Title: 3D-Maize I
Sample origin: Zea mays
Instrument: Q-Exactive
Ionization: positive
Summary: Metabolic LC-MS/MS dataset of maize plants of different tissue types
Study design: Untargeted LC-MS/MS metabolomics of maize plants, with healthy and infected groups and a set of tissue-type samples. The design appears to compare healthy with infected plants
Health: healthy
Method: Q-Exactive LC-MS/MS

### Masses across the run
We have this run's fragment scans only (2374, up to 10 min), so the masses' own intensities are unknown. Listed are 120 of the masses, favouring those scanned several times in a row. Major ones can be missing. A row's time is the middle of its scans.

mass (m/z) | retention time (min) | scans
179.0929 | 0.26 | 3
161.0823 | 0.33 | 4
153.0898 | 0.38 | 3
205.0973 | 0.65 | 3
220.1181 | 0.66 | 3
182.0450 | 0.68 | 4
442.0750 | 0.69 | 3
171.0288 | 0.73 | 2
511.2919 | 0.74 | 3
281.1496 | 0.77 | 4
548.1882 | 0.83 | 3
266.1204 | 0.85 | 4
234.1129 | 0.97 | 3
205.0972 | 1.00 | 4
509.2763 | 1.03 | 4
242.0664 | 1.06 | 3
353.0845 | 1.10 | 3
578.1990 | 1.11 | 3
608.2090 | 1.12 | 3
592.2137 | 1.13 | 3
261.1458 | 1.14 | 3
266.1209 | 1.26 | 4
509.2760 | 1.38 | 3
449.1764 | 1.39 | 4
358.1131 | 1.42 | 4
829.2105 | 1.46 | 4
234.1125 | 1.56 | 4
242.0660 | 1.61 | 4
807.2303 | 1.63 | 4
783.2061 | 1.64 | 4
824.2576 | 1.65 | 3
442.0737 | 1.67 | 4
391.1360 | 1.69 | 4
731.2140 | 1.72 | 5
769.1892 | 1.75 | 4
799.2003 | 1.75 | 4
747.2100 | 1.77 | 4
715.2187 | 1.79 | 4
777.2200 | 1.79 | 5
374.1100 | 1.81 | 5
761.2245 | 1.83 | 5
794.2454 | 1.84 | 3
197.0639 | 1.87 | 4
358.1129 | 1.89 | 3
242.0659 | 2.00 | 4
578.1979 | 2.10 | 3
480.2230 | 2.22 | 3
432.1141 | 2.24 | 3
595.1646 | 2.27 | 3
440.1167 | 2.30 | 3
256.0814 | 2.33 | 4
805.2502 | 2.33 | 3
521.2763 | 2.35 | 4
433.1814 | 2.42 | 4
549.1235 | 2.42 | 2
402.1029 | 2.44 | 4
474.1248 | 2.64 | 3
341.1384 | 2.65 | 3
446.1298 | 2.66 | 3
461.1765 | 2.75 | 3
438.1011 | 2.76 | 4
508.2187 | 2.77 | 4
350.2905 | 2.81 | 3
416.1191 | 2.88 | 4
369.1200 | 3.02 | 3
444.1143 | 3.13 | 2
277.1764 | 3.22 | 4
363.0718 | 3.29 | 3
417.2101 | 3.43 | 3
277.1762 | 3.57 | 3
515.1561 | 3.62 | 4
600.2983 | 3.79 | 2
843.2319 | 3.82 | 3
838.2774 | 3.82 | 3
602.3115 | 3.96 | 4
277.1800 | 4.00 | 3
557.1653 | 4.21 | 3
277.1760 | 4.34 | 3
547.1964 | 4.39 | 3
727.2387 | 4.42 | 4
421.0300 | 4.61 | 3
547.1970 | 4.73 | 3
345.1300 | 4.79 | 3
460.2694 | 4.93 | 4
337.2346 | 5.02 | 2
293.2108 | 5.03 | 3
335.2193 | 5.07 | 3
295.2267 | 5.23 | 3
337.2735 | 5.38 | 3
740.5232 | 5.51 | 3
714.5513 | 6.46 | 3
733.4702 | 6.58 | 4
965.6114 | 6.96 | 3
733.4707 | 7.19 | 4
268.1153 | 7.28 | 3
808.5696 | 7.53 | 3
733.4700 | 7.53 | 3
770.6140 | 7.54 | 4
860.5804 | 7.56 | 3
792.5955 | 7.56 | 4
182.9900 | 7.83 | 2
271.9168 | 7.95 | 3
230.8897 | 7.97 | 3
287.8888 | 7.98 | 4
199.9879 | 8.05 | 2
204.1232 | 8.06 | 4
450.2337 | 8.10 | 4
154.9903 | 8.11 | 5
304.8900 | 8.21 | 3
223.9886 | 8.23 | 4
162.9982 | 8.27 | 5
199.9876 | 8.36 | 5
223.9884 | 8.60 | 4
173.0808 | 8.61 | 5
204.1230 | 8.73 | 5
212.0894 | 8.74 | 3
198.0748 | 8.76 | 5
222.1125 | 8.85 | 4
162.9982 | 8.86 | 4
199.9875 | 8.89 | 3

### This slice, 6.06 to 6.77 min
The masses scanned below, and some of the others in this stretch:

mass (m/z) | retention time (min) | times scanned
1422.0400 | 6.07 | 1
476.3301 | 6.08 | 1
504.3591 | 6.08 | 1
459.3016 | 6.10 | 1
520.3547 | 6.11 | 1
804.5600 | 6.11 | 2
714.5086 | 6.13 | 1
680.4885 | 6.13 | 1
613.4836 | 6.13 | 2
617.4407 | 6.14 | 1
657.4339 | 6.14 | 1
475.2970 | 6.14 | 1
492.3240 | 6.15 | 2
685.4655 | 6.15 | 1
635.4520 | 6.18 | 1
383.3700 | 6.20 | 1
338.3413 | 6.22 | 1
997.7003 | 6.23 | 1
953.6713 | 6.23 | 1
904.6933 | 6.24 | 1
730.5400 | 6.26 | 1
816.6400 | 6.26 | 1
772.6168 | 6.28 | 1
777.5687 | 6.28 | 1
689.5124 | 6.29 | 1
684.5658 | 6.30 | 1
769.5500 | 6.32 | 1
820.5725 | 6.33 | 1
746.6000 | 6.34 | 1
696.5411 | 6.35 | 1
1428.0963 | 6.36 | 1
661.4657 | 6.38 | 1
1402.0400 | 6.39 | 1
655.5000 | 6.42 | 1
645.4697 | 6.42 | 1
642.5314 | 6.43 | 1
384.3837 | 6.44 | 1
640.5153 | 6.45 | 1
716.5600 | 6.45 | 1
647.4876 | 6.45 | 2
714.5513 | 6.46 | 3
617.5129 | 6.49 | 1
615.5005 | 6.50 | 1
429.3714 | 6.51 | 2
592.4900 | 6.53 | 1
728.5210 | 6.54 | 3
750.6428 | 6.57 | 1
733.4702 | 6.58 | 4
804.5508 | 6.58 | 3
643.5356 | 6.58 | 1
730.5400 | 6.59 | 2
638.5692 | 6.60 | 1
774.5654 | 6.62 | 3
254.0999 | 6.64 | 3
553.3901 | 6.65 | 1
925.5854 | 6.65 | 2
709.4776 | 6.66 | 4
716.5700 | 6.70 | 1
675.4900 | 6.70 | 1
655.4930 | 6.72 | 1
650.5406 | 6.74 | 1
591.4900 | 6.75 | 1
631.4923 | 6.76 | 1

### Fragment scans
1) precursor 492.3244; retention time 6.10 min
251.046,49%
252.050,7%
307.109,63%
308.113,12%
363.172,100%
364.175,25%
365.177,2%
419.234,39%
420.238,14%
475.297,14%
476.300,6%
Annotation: [M+NH4]+ of C28H43O4P; best candidate, uncertain: bis(2,4-ditert-butylphenyl) hydrogen phosphate, CC(C)(C)c1ccc(OP(=O)(O)Oc2ccc(C(C)(C)C)cc2C(C)(C)C)c(C(C)(C)C)c1. Class: Organic phosphoric acids and derivatives.
Ranked candidates for C28H43O4P [M+NH4]+: bis(2,4-ditert-butylphenyl) hydrogen phosphate, CC(C)(C)c1ccc(OP(=O)(O)Oc2ccc(C(C)(C)C)cc2C(C)(C)C)c(C(C)(C)C)c1: 0.64 | bis(2,6-ditert-butylphenyl) hydrogen phosphate, CC(C)(C)c1cccc(C(C)(C)C)c1OP(=O)(O)Oc1c(C(C)(C)C)cccc1C(C)(C)C: 0.04 | bis(3,5-ditert-butylphenyl) hydrogen phosphate, CC(C)(C)c1cc(OP(=O)(O)Oc2cc(C(C)(C)C)cc(C(C)(C)C)c2)cc(C(C)(C)C)c1: 0.03 | not listed: 0.29
Annotated peaks: 251.046 C12H12O4P+ | 307.109 C16H20O4P+ (loss of C12H27N) | 363.172 C20H28O4P+ (loss of C8H19N) | 419.234 C24H36O4P+ (loss of C4H11N) | 475.297 C28H44O4P+ (loss of NH3)

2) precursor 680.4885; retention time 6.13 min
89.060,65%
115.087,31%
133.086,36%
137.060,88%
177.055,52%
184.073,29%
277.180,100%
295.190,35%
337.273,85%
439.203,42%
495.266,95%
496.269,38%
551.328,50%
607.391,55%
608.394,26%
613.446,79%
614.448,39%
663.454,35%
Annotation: By mass alone: 115.087 C5H11N2O+, 89.060 C4H9O2+.

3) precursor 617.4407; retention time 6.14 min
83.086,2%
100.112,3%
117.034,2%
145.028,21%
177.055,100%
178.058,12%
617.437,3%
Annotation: Tentatively COc1cc(C=CC(=O)OCC2COC(=O)CCCCCCCCCCCCCCCCCCCCCCCO2)ccc1O or a related isomer (C37H60O7, [M+H]+).
Ranked candidates: COc1cc(C=CC(=O)OCC2COC(=O)CCCCCCCCCCCCCCCCCCCCCCCO2)ccc1O as [M+H]+: 0.32 | COc1cc(C=CC(=O)OCCCCCCCCCCCCCCCCCCCCCCCC(=O)OCC(O)CO)ccc1O as [M+H-H2O]+: 0.09 | not listed: 0.59
Annotated peaks: 145.028 C9H5O2+ | 177.055 C10H9O3+ | 617.437 precursor

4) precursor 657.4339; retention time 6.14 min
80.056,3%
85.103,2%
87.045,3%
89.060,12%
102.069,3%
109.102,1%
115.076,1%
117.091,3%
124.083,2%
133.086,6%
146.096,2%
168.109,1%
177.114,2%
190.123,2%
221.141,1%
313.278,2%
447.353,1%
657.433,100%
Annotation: Tentatively COc1cc(C=CC(=O)OCCCCCCCCCCCCCCCCCCCCCCCC(=O)OCC(O)CO)ccc1O or a related isomer (C37H62O8, [M+Na]+). Class: Cinnamic acids and derivatives. This ion alone may not settle the call.
Annotated peaks: 87.045 C4H7O2+ | 109.102 C8H13+ | 115.076 C6H11O2+ | 117.091 C6H13O2+ | 657.433 precursor

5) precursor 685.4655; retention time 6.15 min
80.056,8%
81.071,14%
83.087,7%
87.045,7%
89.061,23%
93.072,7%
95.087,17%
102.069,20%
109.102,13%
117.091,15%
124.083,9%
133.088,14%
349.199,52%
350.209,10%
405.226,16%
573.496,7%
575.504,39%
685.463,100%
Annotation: By mass alone: 117.091 C6H13O2+, 109.102 C8H13+.

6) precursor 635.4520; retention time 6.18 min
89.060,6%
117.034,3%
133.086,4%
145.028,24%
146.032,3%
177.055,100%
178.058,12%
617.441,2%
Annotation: Elutes with scan 4, and the two masses fit one molecule, C37H62O8, as [M+Na]+ there and [M+H]+ here. Tentatively COc1cc(C=CC(=O)OCCCCCCCCCCCCCCCCCCCCCCCC(=O)OCC(O)CO)ccc1O or a related isomer (C37H62O8, [M+H]+). Class: Cinnamic acids and derivatives.
Annotated peaks: 145.028 C9H5O2+ | 177.055 C10H9O3+

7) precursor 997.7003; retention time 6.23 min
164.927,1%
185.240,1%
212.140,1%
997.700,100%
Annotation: Composition C50H102NaO17+; not identified further. This ion alone may not settle the call.

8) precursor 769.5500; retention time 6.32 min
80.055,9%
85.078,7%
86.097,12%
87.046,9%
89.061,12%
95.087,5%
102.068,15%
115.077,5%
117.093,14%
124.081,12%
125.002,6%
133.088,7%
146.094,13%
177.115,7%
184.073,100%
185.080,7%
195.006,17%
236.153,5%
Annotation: Ion C42H78N2O8P+, likely [M+NH4]+ of C42H74NO8P; structure open.
Annotated peaks: 86.097 C5H12N+ | 184.073 C5H15NO4P+ | 195.006 C5H8O6P+

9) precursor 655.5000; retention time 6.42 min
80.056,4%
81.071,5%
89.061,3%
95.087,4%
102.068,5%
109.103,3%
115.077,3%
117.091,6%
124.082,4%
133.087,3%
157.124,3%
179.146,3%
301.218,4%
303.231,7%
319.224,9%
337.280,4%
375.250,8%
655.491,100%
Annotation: By mass alone: 117.091 C6H13O2+.

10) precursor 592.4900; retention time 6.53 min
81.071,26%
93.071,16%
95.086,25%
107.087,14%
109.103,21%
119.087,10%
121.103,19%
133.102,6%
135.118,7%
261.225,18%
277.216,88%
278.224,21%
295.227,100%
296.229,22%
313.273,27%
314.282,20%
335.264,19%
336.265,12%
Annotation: By mass alone: 119.087 C9H11+, 95.086 C7H11+.

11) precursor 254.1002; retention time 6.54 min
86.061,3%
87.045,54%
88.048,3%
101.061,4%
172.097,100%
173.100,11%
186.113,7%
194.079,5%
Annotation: [M+Na]+ of C10H17NO5; best candidate, uncertain: 2-[acetyl(2-acetyloxyethyl)amino]ethyl acetate, CC(=O)OCCN(CCOC(C)=O)C(C)=O. Class: Carboxylic acids and derivatives.
Ranked candidates for C10H17NO5 [M+Na]+: 2-[acetyl(2-acetyloxyethyl)amino]ethyl acetate, CC(=O)OCCN(CCOC(C)=O)C(C)=O: 0.65 | not listed: 0.35
Annotated peaks: 87.045 C4H7O2+ (loss of C6H10NNaO3) | 172.097 C8H14NO3+ (loss of C2H3NaO2) | 186.113 C9H16NO3+ (loss of CHNaO2) | 194.079 C8H13NNaO3+ (loss of C2H4O2)

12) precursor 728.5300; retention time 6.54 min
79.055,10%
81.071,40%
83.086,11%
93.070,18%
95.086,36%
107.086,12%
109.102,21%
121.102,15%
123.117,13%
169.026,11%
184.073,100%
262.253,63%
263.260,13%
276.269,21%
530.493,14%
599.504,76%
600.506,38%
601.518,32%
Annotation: By mass alone: 123.117 C9H15+, 121.102 C9H13+, 109.102 C8H13+, 107.086 C8H11+, 95.086 C7H11+, 93.070 C7H9+, 83.086 C6H11+, 81.071 C6H9+, 79.055 C6H7+.

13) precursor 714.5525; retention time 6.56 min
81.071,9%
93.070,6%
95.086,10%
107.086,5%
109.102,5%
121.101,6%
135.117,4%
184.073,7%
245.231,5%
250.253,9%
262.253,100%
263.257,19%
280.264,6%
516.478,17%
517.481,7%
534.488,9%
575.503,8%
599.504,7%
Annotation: A weak lead: HexCer 34:2;O3, C40H75NO9, [M+H]+.
Annotated peaks: 81.071 C6H9+ | 93.070 C7H9+ | 95.086 C7H11+ | 107.086 C8H11+ | 109.102 C8H13+ | 121.101 C9H13+ | 135.117 C10H15+ | 250.253 C17H32N+ | 262.253 C18H32N+ | 280.264 C18H34NO+ | 516.478 C34H62NO2+ (loss of C6H14O7) | 534.488 C34H64NO3+ (loss of C6H12O6) | 575.503 C37H67O4+ (loss of C3H9NO5) | 599.504 C39H67O4+

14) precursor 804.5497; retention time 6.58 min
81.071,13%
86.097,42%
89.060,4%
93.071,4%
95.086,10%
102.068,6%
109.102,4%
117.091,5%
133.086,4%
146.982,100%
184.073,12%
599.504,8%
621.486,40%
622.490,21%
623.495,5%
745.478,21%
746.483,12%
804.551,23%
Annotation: A weak lead: PC 36:4, C44H80NO8P, [M+Na]+.
Annotated peaks: 81.071 C6H9+ | 86.097 C5H12N+ | 93.071 C7H9+ | 95.086 C7H11+ | 109.102 C8H13+ | 117.091 C6H13O2+ | 146.982 C2H5NaO4P+ | 745.478 C41H71NaO8P+ (loss of C3H9N) | 804.551 precursor

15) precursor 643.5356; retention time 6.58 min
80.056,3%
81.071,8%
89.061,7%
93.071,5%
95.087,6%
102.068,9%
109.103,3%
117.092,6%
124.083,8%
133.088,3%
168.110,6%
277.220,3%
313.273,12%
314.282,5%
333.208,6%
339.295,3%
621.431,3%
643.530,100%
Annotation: Best ion formula, uncertain: C37H72NO7+. The selected precursor is its M+1 isotope peak.

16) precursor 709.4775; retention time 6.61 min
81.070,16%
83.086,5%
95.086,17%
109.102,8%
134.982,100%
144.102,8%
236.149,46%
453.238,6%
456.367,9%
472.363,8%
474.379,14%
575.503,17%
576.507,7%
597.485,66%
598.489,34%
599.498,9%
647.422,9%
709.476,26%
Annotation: Ion C38H71NaO8P+, likely [M+Na]+ of C38H71O8P; structure open. Class: Glycerophospholipids.
Ranked candidates for C38H71O8P [M+Na]+: CCCCCC=CCC=CCCCCCCCC(=O)OC(COC(=O)CCCCCCCCCCCCCCC)COP(=O)(O)OC: 0.21 | CCCC=CCC=CCCCCCCCC(=O)OC(COC(=O)CCCCCCCCCCCCCCCCC)COP(=O)(O)OC: 0.04 | CCCCCC=CCC=CCCCCCCCCCC(=O)OC(COC(=O)CCCCCCCCCCCCC)COP(=O)(O)OC: 0.03 | CCCCCCC=CCC=CCCCCCCCC(=O)OC(COC(=O)CCCCCCCCCCCCCC)COP(=O)(O)OC: 0.03 | not listed: 0.69
Annotated peaks: 81.070 C6H9+ | 83.086 C6H11+ | 95.086 C7H11+ | 109.102 C8H13+ | 134.982 CH5NaO4P+ | 453.238 C22H39NaO6P+ | 709.476 precursor

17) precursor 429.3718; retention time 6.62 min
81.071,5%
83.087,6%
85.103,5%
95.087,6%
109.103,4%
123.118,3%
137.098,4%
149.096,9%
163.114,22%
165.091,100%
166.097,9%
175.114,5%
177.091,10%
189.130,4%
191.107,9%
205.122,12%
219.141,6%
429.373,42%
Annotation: Ion C29H49O2+, likely [M+H]+ of C29H48O2; structure open. Class: Steroids and steroid derivatives. A better scan would help confirm this.
Ranked candidates for C29H48O2 [M+H]+: CCC(CCC(C)C1CCC2C3C(=O)C=C4CC(O)CCC4(C)C3CCC12C)C(C)C: 0.32 | Stigmastane-3,6-dione, CCC(CCC(C)C1CCC2C3CC(=O)C4CC(=O)CCC4(C)C3CCC12C)C(C)C: 0.05 | CCC(CCC(C)C1CCC2C3C(C=O)=C4CC(O)CCC4(C)C3CCC12C)C(C)C: 0.04 | CCC(CCC(C)C1CCC2C3C(=O)C(=O)C4CCCCC4(C)C3CCC12C)C(C)C: 0.03 | CC(C)C(CCO)CCC(C)C1CCC2C3C(=O)C=C4CCCCC4(C)C3CCC12C: 0.03 | not listed: 0.53
Annotated peaks: 149.096 C10H13O+ | 165.091 C10H13O2+ | 177.091 C11H13O2+ | 191.107 C12H15O2+ | 205.122 C13H17O2+ | 429.373 precursor

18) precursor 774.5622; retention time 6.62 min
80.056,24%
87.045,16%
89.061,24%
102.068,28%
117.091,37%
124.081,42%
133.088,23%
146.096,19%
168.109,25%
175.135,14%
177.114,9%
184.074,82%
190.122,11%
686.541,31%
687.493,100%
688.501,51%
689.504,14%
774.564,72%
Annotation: Best ion formula, uncertain: C42H81NO9P+.

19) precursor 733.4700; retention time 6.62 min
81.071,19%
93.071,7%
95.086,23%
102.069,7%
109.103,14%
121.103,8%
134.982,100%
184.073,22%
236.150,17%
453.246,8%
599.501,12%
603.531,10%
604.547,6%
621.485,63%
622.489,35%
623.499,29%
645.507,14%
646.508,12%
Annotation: By mass alone: 95.086 C7H11+, 81.071 C6H9+.

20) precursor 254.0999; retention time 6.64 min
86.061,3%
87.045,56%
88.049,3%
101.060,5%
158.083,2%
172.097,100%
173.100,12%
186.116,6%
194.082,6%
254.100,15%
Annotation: [M+Na]+ of C10H17NO5; best candidate, uncertain: 2-[acetyl(2-acetyloxyethyl)amino]ethyl acetate, CC(=O)OCCN(CCOC(C)=O)C(C)=O. Class: Carboxylic acids and derivatives.
Ranked candidates for C10H17NO5 [M+Na]+: 2-[acetyl(2-acetyloxyethyl)amino]ethyl acetate, CC(=O)OCCN(CCOC(C)=O)C(C)=O: 0.65 | not listed: 0.35
Annotated peaks: 87.045 C4H7O2+ (loss of C6H10NNaO3) | 101.060 C5H9O2+ (loss of C5H8NNaO3) | 172.097 C8H14NO3+ (loss of C2H3NaO2) | 194.082 C10H12NO3+ | 254.100 precursor

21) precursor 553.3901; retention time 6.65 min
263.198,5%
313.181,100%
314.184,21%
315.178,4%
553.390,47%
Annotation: Ion C30H58NaO5S+, likely [M+Na]+ of C30H58O5S; structure open.
Ranked candidates for C30H58O5S [M+Na]+: Didodecyl 3,3'-sulphinylbispropionate, CCCCCCCCCCCCOC(=O)CC[S+]([O-])CCC(=O)OCCCCCCCCCCCC: 0.37 | not listed: 0.63
Annotated peaks: 263.198 C15H28NaO2+ | 313.181 C15H30NaO3S+ | 553.390 precursor

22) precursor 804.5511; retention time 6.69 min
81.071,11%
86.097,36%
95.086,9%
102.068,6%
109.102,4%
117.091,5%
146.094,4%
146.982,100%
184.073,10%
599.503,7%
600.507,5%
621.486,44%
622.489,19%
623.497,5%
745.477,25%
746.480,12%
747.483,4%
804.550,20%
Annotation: A weak lead: PC 36:4, C44H80NO8P, [M+Na]+.
Annotated peaks: 81.071 C6H9+ | 86.097 C5H12N+ | 95.086 C7H11+ | 109.102 C8H13+ | 117.091 C6H13O2+ | 146.982 C2H5NaO4P+ | 745.477 C41H71NaO8P+ (loss of C3H9N) | 804.550 precursor

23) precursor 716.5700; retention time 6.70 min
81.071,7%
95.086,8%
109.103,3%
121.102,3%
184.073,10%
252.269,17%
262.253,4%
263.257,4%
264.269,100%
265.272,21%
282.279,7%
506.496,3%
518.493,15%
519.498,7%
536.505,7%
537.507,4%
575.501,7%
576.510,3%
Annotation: Probably HexCer 34:1;O3, C40H77NO9, as [M+H]+.
Annotated peaks: 81.071 C6H9+ | 95.086 C7H11+ | 252.269 C17H34N+ | 264.269 C18H34N+ | 282.279 C18H36NO+ | 518.493 C34H64NO2+ (loss of C6H14O7) | 536.505 C34H66NO3+ (loss of C6H12O6)

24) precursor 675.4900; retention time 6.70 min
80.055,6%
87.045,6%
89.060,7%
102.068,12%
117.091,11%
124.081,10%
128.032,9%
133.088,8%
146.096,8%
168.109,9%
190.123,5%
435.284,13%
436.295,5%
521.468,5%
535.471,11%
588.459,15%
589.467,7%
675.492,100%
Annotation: Best ion formula, uncertain: C37H68N2NaO7+. This ion alone may not settle the call.
Annotated peaks: 87.045 C4H7O2+ | 117.091 C6H13O2+ | 128.032 C3H7NNaO3+ | 190.123 C12H16NO+ | 435.284 C22H40N2NaO5+ | 436.295 C24H40N2O5+• | 588.459 C34H63NNaO5+ (loss of C3H5NO2) | 675.492 precursor

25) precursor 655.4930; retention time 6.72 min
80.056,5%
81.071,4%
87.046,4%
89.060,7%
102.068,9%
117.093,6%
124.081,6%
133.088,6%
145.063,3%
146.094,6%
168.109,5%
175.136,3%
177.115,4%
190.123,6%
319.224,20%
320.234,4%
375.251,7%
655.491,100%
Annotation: Best ion formula, uncertain: C39H68NaO6+.
Annotated peaks: 145.063 C8H10NaO+ | 319.224 C18H32NaO3+ | 375.251 C21H36NaO4+ | 655.491 precursor

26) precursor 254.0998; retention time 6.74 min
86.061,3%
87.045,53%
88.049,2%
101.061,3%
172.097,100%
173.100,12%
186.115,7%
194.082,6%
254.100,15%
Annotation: [M+Na]+ of C10H17NO5; best candidate, uncertain: 2-[acetyl(2-acetyloxyethyl)amino]ethyl acetate, CC(=O)OCCN(CCOC(C)=O)C(C)=O. Class: Carboxylic acids and derivatives.
Ranked candidates for C10H17NO5 [M+Na]+: 2-[acetyl(2-acetyloxyethyl)amino]ethyl acetate, CC(=O)OCCN(CCOC(C)=O)C(C)=O: 0.65 | not listed: 0.35
Annotated peaks: 87.045 C4H7O2+ (loss of C6H10NNaO3) | 172.097 C8H14NO3+ (loss of C2H3NaO2) | 194.082 C10H12NO3+ | 254.100 precursor

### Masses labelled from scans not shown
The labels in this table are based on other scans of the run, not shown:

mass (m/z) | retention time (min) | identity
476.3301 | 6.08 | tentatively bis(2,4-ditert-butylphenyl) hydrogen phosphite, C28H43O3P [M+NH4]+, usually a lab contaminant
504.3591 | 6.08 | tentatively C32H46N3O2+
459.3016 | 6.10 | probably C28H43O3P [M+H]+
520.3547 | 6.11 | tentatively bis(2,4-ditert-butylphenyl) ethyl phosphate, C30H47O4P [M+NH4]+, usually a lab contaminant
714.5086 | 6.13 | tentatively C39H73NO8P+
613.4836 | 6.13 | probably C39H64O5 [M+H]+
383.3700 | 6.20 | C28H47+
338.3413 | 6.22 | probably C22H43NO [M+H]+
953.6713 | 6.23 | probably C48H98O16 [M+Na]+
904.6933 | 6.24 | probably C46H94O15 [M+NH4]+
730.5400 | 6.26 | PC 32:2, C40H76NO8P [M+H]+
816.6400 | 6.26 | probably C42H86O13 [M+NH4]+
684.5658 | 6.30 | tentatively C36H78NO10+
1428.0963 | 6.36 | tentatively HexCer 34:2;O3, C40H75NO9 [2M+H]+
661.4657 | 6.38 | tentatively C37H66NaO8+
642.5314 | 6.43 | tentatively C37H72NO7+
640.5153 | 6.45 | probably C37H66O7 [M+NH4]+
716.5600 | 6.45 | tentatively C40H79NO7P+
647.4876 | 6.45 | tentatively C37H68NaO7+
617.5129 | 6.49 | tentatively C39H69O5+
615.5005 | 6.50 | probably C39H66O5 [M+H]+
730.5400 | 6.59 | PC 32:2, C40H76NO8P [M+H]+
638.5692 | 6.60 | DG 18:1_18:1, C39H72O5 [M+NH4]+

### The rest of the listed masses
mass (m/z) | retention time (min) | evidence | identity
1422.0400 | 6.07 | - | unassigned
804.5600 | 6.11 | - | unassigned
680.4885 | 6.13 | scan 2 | unassigned
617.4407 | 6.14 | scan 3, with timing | tentatively COc1cc(C=CC(=O)OCC2COC(=O)CCCCCCCCCCCCCCCCCCCCCCCO2)ccc1O or an isomer, C37H60O7 [M+H]+, though it may just be [M+H-H2O]+ of the molecule that gives 635.4520 (C37H62O8)
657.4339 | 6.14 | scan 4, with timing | probably [M+Na]+ of the molecule that gives 635.4520 (C37H62O8)
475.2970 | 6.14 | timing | probably [M+H]+ of the molecule that gives 492.3240 (C28H43O4P), usually a lab contaminant
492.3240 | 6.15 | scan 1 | tentatively bis(2,4-ditert-butylphenyl) hydrogen phosphate, C28H43O4P [M+NH4]+, usually a lab contaminant
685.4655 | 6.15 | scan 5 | unassigned
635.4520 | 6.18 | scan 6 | tentatively COc1cc(C=CC(=O)OCCCCCCCCCCCCCCCCCCCCCCCC(=O)OCC(O)CO)ccc1O or an isomer, C37H62O8 [M+H]+
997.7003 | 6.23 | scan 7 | probably C50H102NaO17+
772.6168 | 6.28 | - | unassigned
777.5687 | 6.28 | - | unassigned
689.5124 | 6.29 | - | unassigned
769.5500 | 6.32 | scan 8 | probably C42H74NO8P [M+NH4]+
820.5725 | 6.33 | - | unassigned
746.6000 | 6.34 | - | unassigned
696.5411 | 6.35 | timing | probably [M+H-H2O]+ of the molecule that gives 1428.0963 (tentatively HexCer 34:2;O3)
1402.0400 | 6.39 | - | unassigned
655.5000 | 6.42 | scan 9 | unassigned
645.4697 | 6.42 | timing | probably [M+Na]+ of the molecule that gives 640.5153 (C37H66O7)
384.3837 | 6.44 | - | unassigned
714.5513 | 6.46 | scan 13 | tentatively HexCer 34:2;O3, C40H75NO9 [M+H]+
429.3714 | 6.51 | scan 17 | probably C29H48O2 [M+H]+
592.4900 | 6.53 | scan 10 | unassigned
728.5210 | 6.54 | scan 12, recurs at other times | unassigned (perhaps background, or a peak's tail)
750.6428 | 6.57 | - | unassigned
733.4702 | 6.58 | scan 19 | unassigned
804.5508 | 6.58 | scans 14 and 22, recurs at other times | tentatively PC 36:4, C44H80NO8P [M+Na]+ (perhaps background, or a peak's tail)
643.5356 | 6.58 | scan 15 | perhaps an isotope peak of C37H72NO7+
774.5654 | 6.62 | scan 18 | tentatively C42H81NO9P+
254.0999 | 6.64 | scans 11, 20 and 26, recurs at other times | tentatively 2-[acetyl(2-acetyloxyethyl)amino]ethyl acetate, C10H17NO5 [M+Na]+, usually a lab contaminant (perhaps background, or a peak's tail)
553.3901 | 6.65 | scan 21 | probably C30H58O5S [M+Na]+
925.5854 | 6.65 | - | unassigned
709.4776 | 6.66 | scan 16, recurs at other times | probably C38H71O8P [M+Na]+ (perhaps background, or a peak's tail)
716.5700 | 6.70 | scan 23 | likely HexCer 34:1;O3, C40H77NO9 [M+H]+
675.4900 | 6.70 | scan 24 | tentatively C37H68N2NaO7+
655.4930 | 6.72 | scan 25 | tentatively C39H68NaO6+
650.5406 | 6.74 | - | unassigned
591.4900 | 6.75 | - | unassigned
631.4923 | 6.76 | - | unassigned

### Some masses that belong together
- At 6.15 min, 2 masses probably come from one molecule, tentatively bis(2,4-ditert-butylphenyl) hydrogen phosphate (C28H43O4P), usually a lab contaminant: 492.3240 [M+NH4]+ and 475.2970 [M+H]+.
- At 6.18 min, 2 masses probably come from one molecule, tentatively COc1cc(C=CC(=O)OCCCCCCCCCCCCCCCCCCCCCCCC(=O)OCC(O)CO)ccc1O or an isomer (C37H62O8): 635.4520 [M+H]+ and 657.4339 [M+Na]+.
- At 6.36 min, 2 masses probably come from one molecule, tentatively HexCer 34:2;O3 (C40H75NO9): 1428.0963 [2M+H]+ and 696.5411 [M+H-H2O]+.
- At 6.45 min, 2 masses probably come from one molecule, C37H66O7: 640.5153 [M+NH4]+ and 645.4697 [M+Na]+.